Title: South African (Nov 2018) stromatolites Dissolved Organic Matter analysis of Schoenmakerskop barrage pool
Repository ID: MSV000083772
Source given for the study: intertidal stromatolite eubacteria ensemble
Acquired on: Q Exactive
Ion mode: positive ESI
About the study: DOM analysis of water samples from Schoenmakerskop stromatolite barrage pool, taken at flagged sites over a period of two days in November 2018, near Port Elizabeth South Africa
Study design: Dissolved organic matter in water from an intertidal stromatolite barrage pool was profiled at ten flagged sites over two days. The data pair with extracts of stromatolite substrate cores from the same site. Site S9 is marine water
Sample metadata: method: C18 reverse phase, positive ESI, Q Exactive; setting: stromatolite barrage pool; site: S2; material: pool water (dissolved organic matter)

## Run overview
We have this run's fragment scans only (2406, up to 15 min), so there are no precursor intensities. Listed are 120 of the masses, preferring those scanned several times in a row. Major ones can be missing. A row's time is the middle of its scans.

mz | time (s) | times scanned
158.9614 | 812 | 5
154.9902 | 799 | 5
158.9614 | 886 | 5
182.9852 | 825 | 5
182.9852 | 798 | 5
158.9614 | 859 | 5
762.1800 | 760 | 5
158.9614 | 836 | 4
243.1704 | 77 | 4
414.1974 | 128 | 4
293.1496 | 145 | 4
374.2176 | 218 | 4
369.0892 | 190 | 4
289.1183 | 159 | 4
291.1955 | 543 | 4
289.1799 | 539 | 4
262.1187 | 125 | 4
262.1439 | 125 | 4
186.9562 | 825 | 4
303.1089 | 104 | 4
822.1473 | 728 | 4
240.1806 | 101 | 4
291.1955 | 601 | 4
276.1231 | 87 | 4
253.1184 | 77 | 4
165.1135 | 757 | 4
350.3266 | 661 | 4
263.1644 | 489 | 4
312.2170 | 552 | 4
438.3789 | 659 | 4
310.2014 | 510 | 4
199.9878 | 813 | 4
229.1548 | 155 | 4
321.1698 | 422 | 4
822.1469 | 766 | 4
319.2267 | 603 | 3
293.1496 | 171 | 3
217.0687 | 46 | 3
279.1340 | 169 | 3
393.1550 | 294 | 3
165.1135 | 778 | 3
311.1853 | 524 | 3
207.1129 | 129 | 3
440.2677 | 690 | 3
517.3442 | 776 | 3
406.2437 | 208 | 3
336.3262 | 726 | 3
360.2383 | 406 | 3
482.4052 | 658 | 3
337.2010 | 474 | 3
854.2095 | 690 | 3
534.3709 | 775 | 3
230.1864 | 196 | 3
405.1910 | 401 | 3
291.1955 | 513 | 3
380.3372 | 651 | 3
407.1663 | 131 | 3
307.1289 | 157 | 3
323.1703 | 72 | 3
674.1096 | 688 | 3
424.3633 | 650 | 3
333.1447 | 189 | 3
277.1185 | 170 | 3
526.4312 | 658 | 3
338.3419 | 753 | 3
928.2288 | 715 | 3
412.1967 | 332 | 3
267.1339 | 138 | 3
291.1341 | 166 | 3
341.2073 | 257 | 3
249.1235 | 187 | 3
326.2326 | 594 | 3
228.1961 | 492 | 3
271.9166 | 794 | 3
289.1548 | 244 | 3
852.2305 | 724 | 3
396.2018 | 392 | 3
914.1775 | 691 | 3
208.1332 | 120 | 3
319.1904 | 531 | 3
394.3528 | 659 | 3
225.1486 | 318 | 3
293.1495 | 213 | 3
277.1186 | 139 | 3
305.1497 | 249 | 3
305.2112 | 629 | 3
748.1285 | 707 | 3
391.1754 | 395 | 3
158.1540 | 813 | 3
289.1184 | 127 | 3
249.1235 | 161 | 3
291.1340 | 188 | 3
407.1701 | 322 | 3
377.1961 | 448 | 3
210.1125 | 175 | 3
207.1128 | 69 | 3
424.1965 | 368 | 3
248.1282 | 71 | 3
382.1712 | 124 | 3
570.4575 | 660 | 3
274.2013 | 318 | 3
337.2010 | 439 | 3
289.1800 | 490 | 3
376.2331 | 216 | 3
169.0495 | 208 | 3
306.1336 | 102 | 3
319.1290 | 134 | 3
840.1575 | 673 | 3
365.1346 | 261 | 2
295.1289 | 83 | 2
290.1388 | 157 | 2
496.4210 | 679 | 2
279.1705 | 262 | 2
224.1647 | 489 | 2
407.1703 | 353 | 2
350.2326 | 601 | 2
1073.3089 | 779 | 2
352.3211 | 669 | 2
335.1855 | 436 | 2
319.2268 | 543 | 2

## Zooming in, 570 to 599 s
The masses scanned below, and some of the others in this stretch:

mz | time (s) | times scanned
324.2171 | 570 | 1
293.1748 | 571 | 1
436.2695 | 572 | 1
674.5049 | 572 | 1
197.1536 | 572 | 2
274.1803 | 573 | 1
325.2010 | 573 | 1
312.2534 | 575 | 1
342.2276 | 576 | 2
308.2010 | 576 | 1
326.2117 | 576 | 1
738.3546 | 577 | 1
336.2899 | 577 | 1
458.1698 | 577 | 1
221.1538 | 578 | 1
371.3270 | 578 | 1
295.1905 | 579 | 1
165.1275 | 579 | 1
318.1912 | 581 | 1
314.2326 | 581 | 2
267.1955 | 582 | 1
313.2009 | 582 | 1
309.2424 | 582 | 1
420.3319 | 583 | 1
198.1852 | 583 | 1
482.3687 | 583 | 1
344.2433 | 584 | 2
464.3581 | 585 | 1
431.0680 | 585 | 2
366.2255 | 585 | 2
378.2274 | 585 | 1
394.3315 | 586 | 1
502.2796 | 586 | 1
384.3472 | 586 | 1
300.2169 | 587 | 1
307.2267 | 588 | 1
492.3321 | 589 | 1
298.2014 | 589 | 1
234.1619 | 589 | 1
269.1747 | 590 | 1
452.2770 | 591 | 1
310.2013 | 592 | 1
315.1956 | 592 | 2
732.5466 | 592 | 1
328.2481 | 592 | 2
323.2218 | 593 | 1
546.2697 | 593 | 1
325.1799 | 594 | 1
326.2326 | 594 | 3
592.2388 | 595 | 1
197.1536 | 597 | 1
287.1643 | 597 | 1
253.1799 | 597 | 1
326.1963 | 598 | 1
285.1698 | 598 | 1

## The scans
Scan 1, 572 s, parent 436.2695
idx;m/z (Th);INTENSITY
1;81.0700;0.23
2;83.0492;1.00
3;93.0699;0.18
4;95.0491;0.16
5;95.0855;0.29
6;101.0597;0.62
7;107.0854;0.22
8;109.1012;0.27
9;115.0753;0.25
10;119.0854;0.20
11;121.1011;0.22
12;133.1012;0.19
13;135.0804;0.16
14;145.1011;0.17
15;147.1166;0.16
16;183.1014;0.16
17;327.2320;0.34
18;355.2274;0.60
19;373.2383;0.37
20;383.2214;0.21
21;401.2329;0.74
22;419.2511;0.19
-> C24H38NO6+; most likely C24H34O6 as [M+NH4]+. No structure assigned. Confidence 0.96.
Structure candidates for C24H34O6 [M+NH4]+, most likely first:
- CC(C)C1=CC23CCC4C(C)(C(=O)O)CCCC4(C)C2CC1C(C(=O)O)C3C(=O)O (0.15)
- CC(C)C1=CC23CCC4C(C)(C(=O)O)CCCC4(C)C2CC1C(OC=O)C3C(=O)O (0.04)
- other (0.81)
Peak formulas, by exact mass:
- 401.2329: C24H33O5+ loss of H2O + NH3
- 383.2214: C24H31O4+ loss of 2 H2O + NH3
- 355.2274: C23H31O3+
- 327.2320: C22H31O2+
- 183.1014: C10H15O3+
- 147.1166: C11H15+
- 145.1011: C11H13+
- 135.0804: C9H11O+
- 133.1012: C10H13+
- 121.1011: C9H13+
- 119.0854: C9H11+
- 115.0753: C6H11O2+
- 109.1012: C8H13+
- 107.0854: C8H11+
- 101.0597: C5H9O2+
- 95.0855: C7H11+
- 95.0491: C6H7O+
- 93.0699: C7H9+
- 83.0492: C5H7O+
- 81.0700: C6H9+

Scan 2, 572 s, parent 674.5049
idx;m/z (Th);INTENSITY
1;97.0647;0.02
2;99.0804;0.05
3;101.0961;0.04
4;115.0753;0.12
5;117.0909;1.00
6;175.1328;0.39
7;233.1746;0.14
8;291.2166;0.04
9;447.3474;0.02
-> [M+NH4]+ of C33H68O12, probably PPG (11), CC(O)COC(C)COC(C)COC(C)COC(C)COC(C)COC(C)COC(C)COC(C)COC(C)COC(C)CO. Confidence 0.71. Class: Organooxygen compounds.
Structure candidates for C33H68O12 [M+NH4]+, most likely first:
- PPG (11), CC(O)COC(C)COC(C)COC(C)COC(C)COC(C)COC(C)COC(C)COC(C)COC(C)COC(C)CO (0.71)
- other (0.29)
Peak formulas, by exact mass:
- 233.1746: C12H25O4+
- 175.1328: C9H19O3+
- 117.0909: C6H13O2+
- 115.0753: C6H11O2+
- 101.0961: C6H13O+
- 99.0804: C6H11O+

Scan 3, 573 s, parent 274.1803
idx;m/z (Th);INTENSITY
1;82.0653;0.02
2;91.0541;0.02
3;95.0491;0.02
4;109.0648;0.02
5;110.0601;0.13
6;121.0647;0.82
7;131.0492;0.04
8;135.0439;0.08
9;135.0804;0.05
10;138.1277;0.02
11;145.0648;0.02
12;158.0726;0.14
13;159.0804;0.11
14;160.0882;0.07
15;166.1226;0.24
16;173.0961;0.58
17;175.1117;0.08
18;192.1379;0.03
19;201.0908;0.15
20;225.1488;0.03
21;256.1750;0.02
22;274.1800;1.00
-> C17H24NO2+; most likely C17H23NO2 as [M+H]+. No structure assigned. Confidence 0.95.
Structure candidates for C17H23NO2 [M+H]+, most likely first:
- 6-(4-methoxyphenyl)-N-(2-methylpropyl)hexa-2,4-dienamide, COc1ccc(CC=CC=CC(=O)NCC(C)C)cc1 (0.43)
- other (0.57)
Peak formulas, by exact mass:
- 274.1800: C17H24NO2+ precursor
- 201.0908: C13H13O2+ loss of C4H11N
- 192.1379: C12H18NO+ loss of C5H6O
- 175.1117: C12H15O+ loss of C5H9NO
- 173.0961: C12H13O+
- 166.1226: C10H16NO+
- 159.0804: C11H11O+
- 158.0726: C11H10O+•
- 135.0804: C9H11O+
- 135.0439: C8H7O2+
- 131.0492: C9H7O+
- 121.0647: C8H9O+
- 110.0601: C6H8NO+

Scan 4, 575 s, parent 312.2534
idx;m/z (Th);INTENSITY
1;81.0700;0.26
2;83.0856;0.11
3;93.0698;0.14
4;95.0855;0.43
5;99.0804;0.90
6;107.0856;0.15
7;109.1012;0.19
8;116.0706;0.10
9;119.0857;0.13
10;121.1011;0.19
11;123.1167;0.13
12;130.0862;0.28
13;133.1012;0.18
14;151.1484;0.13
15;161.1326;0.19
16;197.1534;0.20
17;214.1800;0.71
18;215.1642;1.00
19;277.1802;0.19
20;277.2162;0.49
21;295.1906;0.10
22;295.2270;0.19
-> Composition C18H34NO3+; not identified further. Confidence 0.99.
Peak formulas, by exact mass:
- 295.2270: C18H31O3+ loss of NH3
- 277.2162: C18H29O2+ loss of H2O + NH3
- 215.1642: C12H23O3+ loss of C6H11N
- 214.1800: C12H24NO2+ loss of C6H10O
- 197.1534: C12H21O2+
- 161.1326: C12H17+
- 151.1484: C11H19+
- 133.1012: C10H13+
- 123.1167: C9H15+
- 121.1011: C9H13+
- 119.0857: C9H11+
- 109.1012: C8H13+
- 107.0856: C8H11+
- 99.0804: C6H11O+
- 95.0855: C7H11+
- 93.0698: C7H9+
- 83.0856: C6H11+
- 81.0700: C6H9+

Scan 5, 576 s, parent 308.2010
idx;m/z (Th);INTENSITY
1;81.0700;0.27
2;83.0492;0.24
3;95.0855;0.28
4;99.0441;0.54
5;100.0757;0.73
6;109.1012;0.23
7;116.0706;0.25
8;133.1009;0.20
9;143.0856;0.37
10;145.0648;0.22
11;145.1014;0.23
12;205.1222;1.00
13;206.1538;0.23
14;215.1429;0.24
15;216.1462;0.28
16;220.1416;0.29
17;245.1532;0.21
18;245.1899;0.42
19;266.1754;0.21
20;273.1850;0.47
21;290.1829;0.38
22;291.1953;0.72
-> Low-mass fragments fit 145.1014 C11H13+, 143.0856 C11H11+, 133.1009 C10H13+, 116.0706 C5H10NO2+, 109.1012 C8H13+, 100.0757 C5H10NO+, 99.0441 C5H7O2+, 95.0855 C7H11+, 83.0492 C5H7O+, 81.0700 C6H9+.

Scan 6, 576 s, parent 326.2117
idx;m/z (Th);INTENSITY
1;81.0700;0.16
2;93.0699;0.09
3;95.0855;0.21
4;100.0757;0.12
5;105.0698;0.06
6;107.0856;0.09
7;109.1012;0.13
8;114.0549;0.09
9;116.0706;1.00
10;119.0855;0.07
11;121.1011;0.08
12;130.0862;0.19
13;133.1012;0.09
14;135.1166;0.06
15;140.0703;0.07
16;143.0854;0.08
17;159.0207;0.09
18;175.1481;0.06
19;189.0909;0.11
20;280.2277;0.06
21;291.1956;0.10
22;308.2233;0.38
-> C21H28NO2+; most likely C21H27NO2 as [M+H]+. No structure assigned. A better scan would help confirm this. Confidence 0.77.
Peak formulas, by exact mass:
- 189.0909: C12H13O2+
- 175.1481: C13H19+
- 143.0854: C11H11+
- 140.0703: C7H10NO2+
- 135.1166: C10H15+
- 133.1012: C10H13+
- 130.0862: C6H12NO2+
- 121.1011: C9H13+
- 119.0855: C9H11+
- 116.0706: C5H10NO2+
- 114.0549: C5H8NO2+
- 109.1012: C8H13+
- 107.0856: C8H11+
- 105.0698: C8H9+
- 100.0757: C5H10NO+
- 95.0855: C7H11+
- 93.0699: C7H9+
- 81.0700: C6H9+

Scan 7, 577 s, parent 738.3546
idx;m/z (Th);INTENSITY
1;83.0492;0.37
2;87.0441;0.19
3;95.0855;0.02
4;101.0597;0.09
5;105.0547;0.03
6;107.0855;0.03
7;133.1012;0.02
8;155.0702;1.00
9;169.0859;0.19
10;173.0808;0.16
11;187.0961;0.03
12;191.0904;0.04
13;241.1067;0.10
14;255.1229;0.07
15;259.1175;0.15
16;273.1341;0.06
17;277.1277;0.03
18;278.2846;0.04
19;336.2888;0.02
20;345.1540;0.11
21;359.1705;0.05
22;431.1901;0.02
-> C33H56NO17+; most likely C33H52O17 as [M+NH4]+. No structure assigned. Confidence 0.98.
Peak formulas, by exact mass:
- 359.1705: C17H27O8+
- 345.1540: C16H25O8+
- 278.2846: C19H36N+
- 273.1341: C13H21O6+
- 259.1175: C12H19O6+
- 255.1229: C13H19O5+
- 241.1067: C12H17O5+
- 191.0904: C8H15O5+
- 173.0808: C8H13O4+
- 169.0859: C9H13O3+
- 155.0702: C8H11O3+
- 101.0597: C5H9O2+
- 87.0441: C4H7O2+
- 83.0492: C5H7O+

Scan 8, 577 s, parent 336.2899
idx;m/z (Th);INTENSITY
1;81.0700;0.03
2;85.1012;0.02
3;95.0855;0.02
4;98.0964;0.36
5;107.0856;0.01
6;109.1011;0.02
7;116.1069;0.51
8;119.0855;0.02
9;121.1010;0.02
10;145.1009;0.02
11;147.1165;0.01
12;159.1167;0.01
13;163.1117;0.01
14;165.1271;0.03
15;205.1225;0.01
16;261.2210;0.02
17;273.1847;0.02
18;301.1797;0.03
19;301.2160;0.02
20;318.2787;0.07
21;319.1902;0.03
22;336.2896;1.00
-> C21H38NO2+; most likely C21H37NO2 as [M+H]+. No structure assigned. Confidence 0.95.
Peak formulas, by exact mass:
- 336.2896: C21H38NO2+ precursor
- 318.2787: C21H36NO+ loss of H2O
- 165.1271: C11H17O+
- 116.1069: C6H14NO+
- 109.1011: C8H13+
- 98.0964: C6H12N+
- 81.0700: C6H9+

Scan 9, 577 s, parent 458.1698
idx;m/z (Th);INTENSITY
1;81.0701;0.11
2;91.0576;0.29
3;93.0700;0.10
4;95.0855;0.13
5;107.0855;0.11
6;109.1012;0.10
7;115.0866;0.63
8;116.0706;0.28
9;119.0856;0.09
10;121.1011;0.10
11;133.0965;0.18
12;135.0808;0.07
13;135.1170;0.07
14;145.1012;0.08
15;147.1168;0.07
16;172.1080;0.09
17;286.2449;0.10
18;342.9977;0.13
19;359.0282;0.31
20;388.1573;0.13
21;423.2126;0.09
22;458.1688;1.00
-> Reads as siloxane background ion. A better scan would help confirm this. Confidence 0.93.

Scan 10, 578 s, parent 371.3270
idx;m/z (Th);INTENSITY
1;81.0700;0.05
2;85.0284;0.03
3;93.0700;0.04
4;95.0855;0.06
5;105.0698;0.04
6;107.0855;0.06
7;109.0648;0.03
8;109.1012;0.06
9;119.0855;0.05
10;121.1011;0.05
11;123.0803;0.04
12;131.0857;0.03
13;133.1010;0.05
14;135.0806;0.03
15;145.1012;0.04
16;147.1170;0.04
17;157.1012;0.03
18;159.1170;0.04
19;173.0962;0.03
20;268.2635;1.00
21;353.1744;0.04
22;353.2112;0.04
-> Composition C21H43N2O3+; not identified further. Confidence 1.00. Class: Carboxylic acids and derivatives.
Peak formulas, by exact mass:
- 268.2635: C17H34NO+
- 133.1010: C10H13+
- 121.1011: C9H13+
- 119.0855: C9H11+
- 109.1012: C8H13+
- 107.0855: C8H11+
- 95.0855: C7H11+
- 93.0700: C7H9+
- 81.0700: C6H9+

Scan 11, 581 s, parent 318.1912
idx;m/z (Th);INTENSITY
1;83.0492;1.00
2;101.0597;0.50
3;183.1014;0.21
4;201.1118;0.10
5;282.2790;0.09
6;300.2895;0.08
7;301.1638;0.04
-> Ion formula probably C15H28NO6+. Confidence 0.72.
Peak formulas, by exact mass:
- 301.1638: C15H25O6+ loss of NH3
- 201.1118: C10H17O4+
- 183.1014: C10H15O3+
- 101.0597: C5H9O2+
- 83.0492: C5H7O+

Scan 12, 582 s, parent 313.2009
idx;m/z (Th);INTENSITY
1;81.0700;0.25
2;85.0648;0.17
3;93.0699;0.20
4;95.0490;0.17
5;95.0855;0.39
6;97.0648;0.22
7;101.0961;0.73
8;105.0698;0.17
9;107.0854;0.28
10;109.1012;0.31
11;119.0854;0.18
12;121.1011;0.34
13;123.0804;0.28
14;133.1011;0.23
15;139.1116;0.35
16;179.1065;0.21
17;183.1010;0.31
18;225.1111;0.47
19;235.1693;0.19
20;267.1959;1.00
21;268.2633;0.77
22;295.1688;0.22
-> C17H29O5+; most likely C17H28O5 as [M+H]+. No structure assigned. Confidence 0.77.
Peak formulas, by exact mass:
- 267.1959: C16H27O3+ loss of CH2O2
- 235.1693: C15H23O2+ loss of C2H6O3
- 225.1111: C12H17O4+ loss of C5H12O
- 183.1010: C10H15O3+
- 179.1065: C11H15O2+
- 139.1116: C9H15O+
- 133.1011: C10H13+
- 123.0804: C8H11O+
- 121.1011: C9H13+
- 119.0854: C9H11+
- 109.1012: C8H13+
- 107.0854: C8H11+
- 105.0698: C8H9+
- 101.0961: C6H13O+
- 97.0648: C6H9O+
- 95.0855: C7H11+
- 95.0490: C6H7O+
- 93.0699: C7H9+
- 85.0648: C5H9O+
- 81.0700: C6H9+

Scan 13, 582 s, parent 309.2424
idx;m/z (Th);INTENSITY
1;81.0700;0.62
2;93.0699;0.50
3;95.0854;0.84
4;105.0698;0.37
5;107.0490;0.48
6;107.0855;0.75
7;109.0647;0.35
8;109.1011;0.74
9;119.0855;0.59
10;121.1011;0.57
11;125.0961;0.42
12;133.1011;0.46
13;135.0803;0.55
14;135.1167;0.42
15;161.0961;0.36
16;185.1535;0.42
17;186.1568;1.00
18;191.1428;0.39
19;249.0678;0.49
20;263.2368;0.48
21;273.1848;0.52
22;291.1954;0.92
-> C19H33O3+; most likely C19H32O3 as [M+H]+. No structure assigned. Confidence 0.83.
Peak formulas, by exact mass:
- 263.2368: C18H31O+ loss of CH2O2
- 191.1428: C13H19O+
- 185.1535: C11H21O2+
- 161.0961: C11H13O+
- 135.1167: C10H15+
- 135.0803: C9H11O+
- 133.1011: C10H13+
- 125.0961: C8H13O+
- 121.1011: C9H13+
- 119.0855: C9H11+
- 109.1011: C8H13+
- 109.0647: C7H9O+
- 107.0855: C8H11+
- 107.0490: C7H7O+
- 105.0698: C8H9+
- 95.0854: C7H11+
- 93.0699: C7H9+
- 81.0700: C6H9+

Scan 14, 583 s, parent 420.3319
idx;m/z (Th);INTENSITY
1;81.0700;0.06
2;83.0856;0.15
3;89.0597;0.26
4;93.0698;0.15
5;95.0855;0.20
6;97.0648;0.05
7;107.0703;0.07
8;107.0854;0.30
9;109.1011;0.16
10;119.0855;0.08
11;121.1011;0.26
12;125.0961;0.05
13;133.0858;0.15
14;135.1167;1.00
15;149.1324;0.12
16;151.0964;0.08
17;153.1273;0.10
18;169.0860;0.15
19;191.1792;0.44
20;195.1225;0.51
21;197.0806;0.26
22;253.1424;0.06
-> C22H46NO6+; most likely C22H42O6 as [M+NH4]+. No structure assigned. Confidence 0.89.
Peak formulas, by exact mass:
- 197.0806: C10H13O4+
- 195.1225: C8H19O5+
- 191.1792: C14H23+
- 169.0860: C9H13O3+
- 153.1273: C10H17O+
- 151.0964: C6H15O4+
- 149.1324: C11H17+
- 135.1167: C10H15+
- 125.0961: C8H13O+
- 121.1011: C9H13+
- 119.0855: C9H11+
- 109.1011: C8H13+
- 107.0854: C8H11+
- 107.0703: C4H11O3+
- 97.0648: C6H9O+
- 95.0855: C7H11+
- 93.0698: C7H9+
- 83.0856: C6H11+
- 81.0700: C6H9+

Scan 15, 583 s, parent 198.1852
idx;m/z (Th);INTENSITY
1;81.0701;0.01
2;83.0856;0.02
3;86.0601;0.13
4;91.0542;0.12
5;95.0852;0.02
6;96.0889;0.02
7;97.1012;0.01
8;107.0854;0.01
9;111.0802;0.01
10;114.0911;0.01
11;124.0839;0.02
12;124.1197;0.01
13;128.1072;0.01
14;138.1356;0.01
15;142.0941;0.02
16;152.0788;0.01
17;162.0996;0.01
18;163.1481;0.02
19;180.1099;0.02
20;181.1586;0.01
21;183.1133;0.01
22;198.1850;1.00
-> C12H24NO+; most likely C12H23NO as [M+H]+. No structure assigned. Confidence 0.84.
Peak formulas, by exact mass:
- 198.1850: C12H24NO+ precursor
- 181.1586: C12H21O+ loss of NH3
- 163.1481: C12H19+ loss of H2O + NH3
- 128.1072: C7H14NO+ loss of C5H10
- 114.0911: C6H12NO+ loss of C6H12
- 111.0802: C7H11O+ loss of C5H13N
- 107.0854: C8H11+
- 97.1012: C7H13+
- 95.0852: C7H11+
- 91.0542: C7H7+
- 86.0601: C4H8NO+
- 83.0856: C6H11+
- 81.0701: C6H9+

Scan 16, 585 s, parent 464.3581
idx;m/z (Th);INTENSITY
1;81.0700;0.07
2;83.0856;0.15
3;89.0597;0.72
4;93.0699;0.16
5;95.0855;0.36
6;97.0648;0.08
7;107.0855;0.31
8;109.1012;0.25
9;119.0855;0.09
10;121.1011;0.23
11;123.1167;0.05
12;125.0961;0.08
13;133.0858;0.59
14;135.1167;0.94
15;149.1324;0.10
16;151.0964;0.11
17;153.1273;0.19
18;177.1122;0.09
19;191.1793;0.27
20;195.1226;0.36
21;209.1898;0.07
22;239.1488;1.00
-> C24H50NO7+; most likely C24H46O7 as [M+NH4]+. No structure assigned. A better scan would help confirm this. Confidence 0.80.
Peak formulas, by exact mass:
- 239.1488: C10H23O6+
- 209.1898: C14H25O+
- 195.1226: C8H19O5+
- 191.1793: C14H23+
- 153.1273: C10H17O+
- 151.0964: C6H15O4+
- 149.1324: C11H17+
- 135.1167: C10H15+
- 125.0961: C8H13O+
- 123.1167: C9H15+
- 121.1011: C9H13+
- 119.0855: C9H11+
- 109.1012: C8H13+
- 107.0855: C8H11+
- 97.0648: C6H9O+
- 95.0855: C7H11+
- 93.0699: C7H9+
- 83.0856: C6H11+
- 81.0700: C6H9+

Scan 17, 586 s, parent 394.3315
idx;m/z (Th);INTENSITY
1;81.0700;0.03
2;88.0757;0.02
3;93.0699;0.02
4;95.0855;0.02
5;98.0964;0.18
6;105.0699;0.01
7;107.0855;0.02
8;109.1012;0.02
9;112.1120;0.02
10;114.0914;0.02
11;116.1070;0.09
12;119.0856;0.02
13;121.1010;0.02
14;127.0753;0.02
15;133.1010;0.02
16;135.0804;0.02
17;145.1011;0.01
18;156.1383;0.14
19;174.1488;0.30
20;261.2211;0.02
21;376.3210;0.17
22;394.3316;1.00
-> C24H44NO3+; most likely C24H43NO3 as [M+H]+. No structure assigned. Confidence 0.89.
Peak formulas, by exact mass:
- 394.3316: C24H44NO3+ precursor
- 376.3210: C24H42NO2+ loss of H2O
- 261.2211: C18H29O+
- 174.1488: C9H20NO2+
- 156.1383: C9H18NO+
- 145.1011: C11H13+
- 135.0804: C9H11O+
- 133.1010: C10H13+
- 127.0753: C7H11O2+
- 121.1010: C9H13+
- 119.0856: C9H11+
- 116.1070: C6H14NO+
- 114.0914: C6H12NO+
- 112.1120: C7H14N+
- 109.1012: C8H13+
- 107.0855: C8H11+
- 105.0699: C8H9+
- 98.0964: C6H12N+
- 95.0855: C7H11+
- 93.0699: C7H9+
- 88.0757: C4H10NO+
- 81.0700: C6H9+

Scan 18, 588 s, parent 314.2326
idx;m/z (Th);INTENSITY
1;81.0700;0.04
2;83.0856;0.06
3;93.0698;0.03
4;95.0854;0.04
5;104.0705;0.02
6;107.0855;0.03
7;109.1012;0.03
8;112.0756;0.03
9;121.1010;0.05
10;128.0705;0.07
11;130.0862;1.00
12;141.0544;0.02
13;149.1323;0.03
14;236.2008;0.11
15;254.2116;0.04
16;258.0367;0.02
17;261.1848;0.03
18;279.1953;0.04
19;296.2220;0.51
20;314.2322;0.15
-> Composition C17H32NO4+; not identified further. Confidence 1.00.
Peak formulas, by exact mass:
- 314.2322: C17H32NO4+ precursor
- 296.2220: C17H30NO3+ loss of H2O
- 254.2116: C15H28NO2+ loss of C2H4O2
- 236.2008: C15H26NO+ loss of C2H6O3
- 130.0862: C6H12NO2+
- 128.0705: C6H10NO2+
- 121.1010: C9H13+
- 95.0854: C7H11+
- 83.0856: C6H11+

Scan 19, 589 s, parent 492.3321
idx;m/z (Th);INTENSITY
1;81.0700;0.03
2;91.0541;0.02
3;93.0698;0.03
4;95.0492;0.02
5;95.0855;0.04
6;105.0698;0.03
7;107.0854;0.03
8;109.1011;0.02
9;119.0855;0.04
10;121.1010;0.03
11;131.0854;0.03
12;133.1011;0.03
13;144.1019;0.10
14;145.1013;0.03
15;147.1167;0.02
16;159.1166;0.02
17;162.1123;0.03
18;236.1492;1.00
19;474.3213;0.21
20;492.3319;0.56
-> Level 3: LDGTS 18:5 | C28H45NO6 | [M+H]+.
Peak formulas, by exact mass:
- 492.3319: C28H46NO6+ precursor
- 474.3213: C28H44NO5+ loss of H2O
- 236.1492: C10H22NO5+
- 144.1019: C7H14NO2+

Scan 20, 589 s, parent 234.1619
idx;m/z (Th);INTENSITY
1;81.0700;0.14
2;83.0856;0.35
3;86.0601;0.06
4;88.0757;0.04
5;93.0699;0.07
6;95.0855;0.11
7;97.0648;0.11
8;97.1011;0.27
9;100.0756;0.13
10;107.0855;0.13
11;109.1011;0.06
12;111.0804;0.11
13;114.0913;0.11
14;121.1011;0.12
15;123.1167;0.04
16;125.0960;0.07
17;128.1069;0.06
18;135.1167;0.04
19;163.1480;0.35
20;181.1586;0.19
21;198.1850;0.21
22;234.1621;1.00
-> Tentatively 12-chlorododecanamide, NC(=O)CCCCCCCCCCCCl or a related isomer (C12H24ClNO, [M+H]+). Confidence 0.68.
Peak formulas, by exact mass:
- 234.1621: C12H25ClNO+ precursor
- 198.1850: C12H24NO+ loss of HCl
- 128.1069: C7H14NO+
- 125.0960: C8H13O+
- 123.1167: C9H15+
- 121.1011: C9H13+
- 114.0913: C6H12NO+
- 111.0804: C7H11O+
- 109.1011: C8H13+
- 107.0855: C8H11+
- 100.0756: C5H10NO+
- 97.1011: C7H13+
- 97.0648: C6H9O+
- 95.0855: C7H11+
- 93.0699: C7H9+
- 88.0757: C4H10NO+
- 86.0601: C4H8NO+
- 83.0856: C6H11+
- 81.0700: C6H9+

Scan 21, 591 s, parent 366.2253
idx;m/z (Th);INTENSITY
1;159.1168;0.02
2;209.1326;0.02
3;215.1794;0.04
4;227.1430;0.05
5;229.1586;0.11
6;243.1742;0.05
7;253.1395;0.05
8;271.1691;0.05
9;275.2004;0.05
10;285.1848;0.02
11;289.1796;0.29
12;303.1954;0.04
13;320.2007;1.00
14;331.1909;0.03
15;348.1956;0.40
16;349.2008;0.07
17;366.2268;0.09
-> Composition C18H33NNaO5+; not identified further. Another ion of the same compound would help confirm this. Much of the strong signal is not assigned to this ion.

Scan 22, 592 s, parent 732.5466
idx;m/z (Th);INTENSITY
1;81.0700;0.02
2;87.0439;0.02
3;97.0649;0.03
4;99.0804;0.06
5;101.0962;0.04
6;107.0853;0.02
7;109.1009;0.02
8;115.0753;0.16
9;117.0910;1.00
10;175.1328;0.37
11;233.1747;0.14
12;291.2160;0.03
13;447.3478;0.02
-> Tentatively PPG (12), CC(O)COC(C)COC(C)COC(C)COC(C)COC(C)COC(C)COC(C)COC(C)COC(C)COC(C)COC(C)CO (C36H74O13, [M+NH4]+). Confidence 0.68. Class: Organooxygen compounds.
Structure candidates for C36H74O13 [M+NH4]+, most likely first:
- PPG (12), CC(O)COC(C)COC(C)COC(C)COC(C)COC(C)COC(C)COC(C)COC(C)COC(C)COC(C)COC(C)CO (0.68)
- OCCCOCCCOCCCOCCCOCCCOCCCOCCCOCCCOCCCOCCCOCCCOCCCO (0.05)
- other (0.27)
Peak formulas, by exact mass:
- 233.1747: C12H25O4+
- 175.1328: C9H19O3+
- 117.0910: C6H13O2+
- 115.0753: C6H11O2+
- 101.0962: C6H13O+
- 99.0804: C6H11O+

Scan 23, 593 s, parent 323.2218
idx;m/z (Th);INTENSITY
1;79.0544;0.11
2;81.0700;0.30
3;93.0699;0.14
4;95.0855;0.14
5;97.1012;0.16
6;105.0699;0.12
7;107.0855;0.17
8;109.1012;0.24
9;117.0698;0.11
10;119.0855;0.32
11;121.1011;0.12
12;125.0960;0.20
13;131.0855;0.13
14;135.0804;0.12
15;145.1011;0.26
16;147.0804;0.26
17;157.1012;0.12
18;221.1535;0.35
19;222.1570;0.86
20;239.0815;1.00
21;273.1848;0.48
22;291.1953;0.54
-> Composition C19H31O4+; not identified further. Confidence 1.00.
Peak formulas, by exact mass:
- 291.1953: C18H27O3+ loss of CH4O
- 273.1848: C18H25O2+
- 221.1535: C14H21O2+
- 157.1012: C12H13+
- 147.0804: C10H11O+
- 145.1011: C11H13+
- 135.0804: C9H11O+
- 131.0855: C10H11+
- 125.0960: C8H13O+
- 121.1011: C9H13+
- 119.0855: C9H11+
- 117.0698: C9H9+
- 109.1012: C8H13+
- 107.0855: C8H11+
- 105.0699: C8H9+
- 97.1012: C7H13+
- 95.0855: C7H11+
- 93.0699: C7H9+
- 81.0700: C6H9+
- 79.0544: C6H7+

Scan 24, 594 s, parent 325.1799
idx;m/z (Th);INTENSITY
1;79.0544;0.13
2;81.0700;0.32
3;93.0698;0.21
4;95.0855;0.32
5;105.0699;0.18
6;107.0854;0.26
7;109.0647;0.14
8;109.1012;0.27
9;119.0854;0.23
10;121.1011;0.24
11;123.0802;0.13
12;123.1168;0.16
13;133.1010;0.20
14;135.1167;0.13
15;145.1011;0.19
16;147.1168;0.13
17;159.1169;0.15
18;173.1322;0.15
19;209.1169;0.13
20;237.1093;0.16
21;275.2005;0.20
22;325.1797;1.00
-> Ion formula probably C21H25O3+. Confidence 0.82.
Peak formulas, by exact mass:
- 325.1797: C21H25O3+ precursor
- 209.1169: C12H17O3+
- 173.1322: C13H17+
- 159.1169: C12H15+
- 147.1168: C11H15+
- 145.1011: C11H13+
- 135.1167: C10H15+
- 133.1010: C10H13+
- 123.1168: C9H15+
- 123.0802: C8H11O+
- 121.1011: C9H13+
- 119.0854: C9H11+
- 109.1012: C8H13+
- 109.0647: C7H9O+
- 107.0854: C8H11+
- 105.0699: C8H9+
- 95.0855: C7H11+
- 93.0698: C7H9+
- 81.0700: C6H9+
- 79.0544: C6H7+

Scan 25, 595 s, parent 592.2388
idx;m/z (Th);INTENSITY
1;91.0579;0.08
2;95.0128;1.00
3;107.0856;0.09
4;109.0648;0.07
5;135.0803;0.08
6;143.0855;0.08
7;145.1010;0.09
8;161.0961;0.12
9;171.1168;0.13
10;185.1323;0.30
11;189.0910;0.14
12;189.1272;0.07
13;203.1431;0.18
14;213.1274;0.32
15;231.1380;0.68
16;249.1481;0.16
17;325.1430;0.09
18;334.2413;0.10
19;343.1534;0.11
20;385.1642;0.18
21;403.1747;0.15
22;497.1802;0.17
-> C29H38NO12+; most likely C29H34O12 as [M+NH4]+. No structure assigned. Confidence 1.00.
Peak formulas, by exact mass:
- 497.1802: C27H29O9+
- 403.1747: C22H27O7+
- 385.1642: C22H25O6+
- 343.1534: C20H23O5+
- 325.1430: C20H21O4+
- 249.1481: C15H21O3+
- 231.1380: C15H19O2+
- 213.1274: C15H17O+
- 203.1431: C14H19O+
- 189.1272: C13H17O+
- 189.0910: C12H13O2+
- 185.1323: C14H17+
- 171.1168: C13H15+
- 161.0961: C11H13O+
- 145.1010: C11H13+
- 143.0855: C11H11+
- 135.0803: C9H11O+
- 109.0648: C7H9O+
- 107.0856: C8H11+
- 95.0128: C5H3O2+

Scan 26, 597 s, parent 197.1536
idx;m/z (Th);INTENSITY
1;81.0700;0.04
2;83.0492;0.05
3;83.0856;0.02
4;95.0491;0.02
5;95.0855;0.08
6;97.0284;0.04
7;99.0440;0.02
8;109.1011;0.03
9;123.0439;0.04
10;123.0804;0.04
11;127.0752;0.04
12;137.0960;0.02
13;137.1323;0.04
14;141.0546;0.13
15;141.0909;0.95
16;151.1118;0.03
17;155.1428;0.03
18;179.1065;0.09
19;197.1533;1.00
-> C12H21O2+; most likely C12H20O2 as [M+H]+. No structure assigned. Confidence 0.90.
Peak formulas, by exact mass:
- 197.1533: C12H21O2+ precursor
- 141.0909: C8H13O2+ loss of C4H8
- 137.1323: C10H17+ loss of C2H4O2
- 127.0752: C7H11O2+ loss of C5H10
- 95.0855: C7H11+
- 83.0492: C5H7O+

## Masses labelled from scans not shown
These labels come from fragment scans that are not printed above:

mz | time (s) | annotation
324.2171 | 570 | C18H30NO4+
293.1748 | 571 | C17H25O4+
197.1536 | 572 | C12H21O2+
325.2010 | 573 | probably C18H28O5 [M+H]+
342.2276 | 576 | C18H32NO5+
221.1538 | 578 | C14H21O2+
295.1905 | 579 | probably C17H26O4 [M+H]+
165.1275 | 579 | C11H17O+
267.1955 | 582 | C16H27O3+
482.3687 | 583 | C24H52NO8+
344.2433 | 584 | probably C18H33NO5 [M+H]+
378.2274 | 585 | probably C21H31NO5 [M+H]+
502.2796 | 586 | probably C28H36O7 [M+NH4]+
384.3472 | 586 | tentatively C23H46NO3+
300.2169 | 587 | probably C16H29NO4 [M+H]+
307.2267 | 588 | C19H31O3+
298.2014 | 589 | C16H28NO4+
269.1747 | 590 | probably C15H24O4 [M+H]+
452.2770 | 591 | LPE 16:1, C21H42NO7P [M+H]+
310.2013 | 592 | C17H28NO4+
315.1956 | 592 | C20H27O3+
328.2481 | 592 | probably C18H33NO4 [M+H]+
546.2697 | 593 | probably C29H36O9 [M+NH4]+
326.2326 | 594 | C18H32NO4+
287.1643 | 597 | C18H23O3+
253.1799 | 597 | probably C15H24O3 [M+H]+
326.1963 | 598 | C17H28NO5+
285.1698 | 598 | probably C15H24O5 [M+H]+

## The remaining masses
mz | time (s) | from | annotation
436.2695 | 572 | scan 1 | probably C24H34O6 [M+NH4]+
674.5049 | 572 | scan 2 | likely PPG (11), C33H68O12 [M+NH4]+, usually a lab contaminant
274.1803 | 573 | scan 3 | probably C17H23NO2 [M+H]+
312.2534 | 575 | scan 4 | C18H34NO3+
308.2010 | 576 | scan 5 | no label
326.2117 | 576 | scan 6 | probably C21H27NO2 [M+H]+
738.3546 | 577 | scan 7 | probably C33H52O17 [M+NH4]+
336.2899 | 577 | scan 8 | probably C21H37NO2 [M+H]+
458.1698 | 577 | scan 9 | probably a siloxane background ion
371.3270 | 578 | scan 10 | C21H43N2O3+
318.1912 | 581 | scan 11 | tentatively C15H28NO6+
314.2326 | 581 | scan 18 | C17H32NO4+
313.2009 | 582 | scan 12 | probably C17H28O5 [M+H]+
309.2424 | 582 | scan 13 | probably C19H32O3 [M+H]+
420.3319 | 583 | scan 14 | probably C22H42O6 [M+NH4]+
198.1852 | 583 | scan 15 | probably C12H23NO [M+H]+
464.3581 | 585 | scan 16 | probably C24H46O7 [M+NH4]+
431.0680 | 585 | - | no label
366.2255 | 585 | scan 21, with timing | probably [M+Na]+ of the molecule that gives 344.2433 (C18H33NO5)
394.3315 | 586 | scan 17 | probably C24H43NO3 [M+H]+
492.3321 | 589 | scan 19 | LDGTS 18:5, C28H45NO6 [M+H]+
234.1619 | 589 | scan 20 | tentatively 12-chlorododecanamide or an isomer, C12H24ClNO [M+H]+
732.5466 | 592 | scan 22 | tentatively PPG (12), C36H74O13 [M+NH4]+, usually a lab contaminant
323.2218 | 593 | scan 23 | C19H31O4+
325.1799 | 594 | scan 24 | tentatively C21H25O3+
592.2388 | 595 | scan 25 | probably C29H34O12 [M+NH4]+
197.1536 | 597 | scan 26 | probably C12H20O2 [M+H]+

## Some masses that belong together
- At 584 s, 2 masses probably come from one molecule, C18H33NO5: 344.2433 [M+H]+ and 366.2255 [M+Na]+.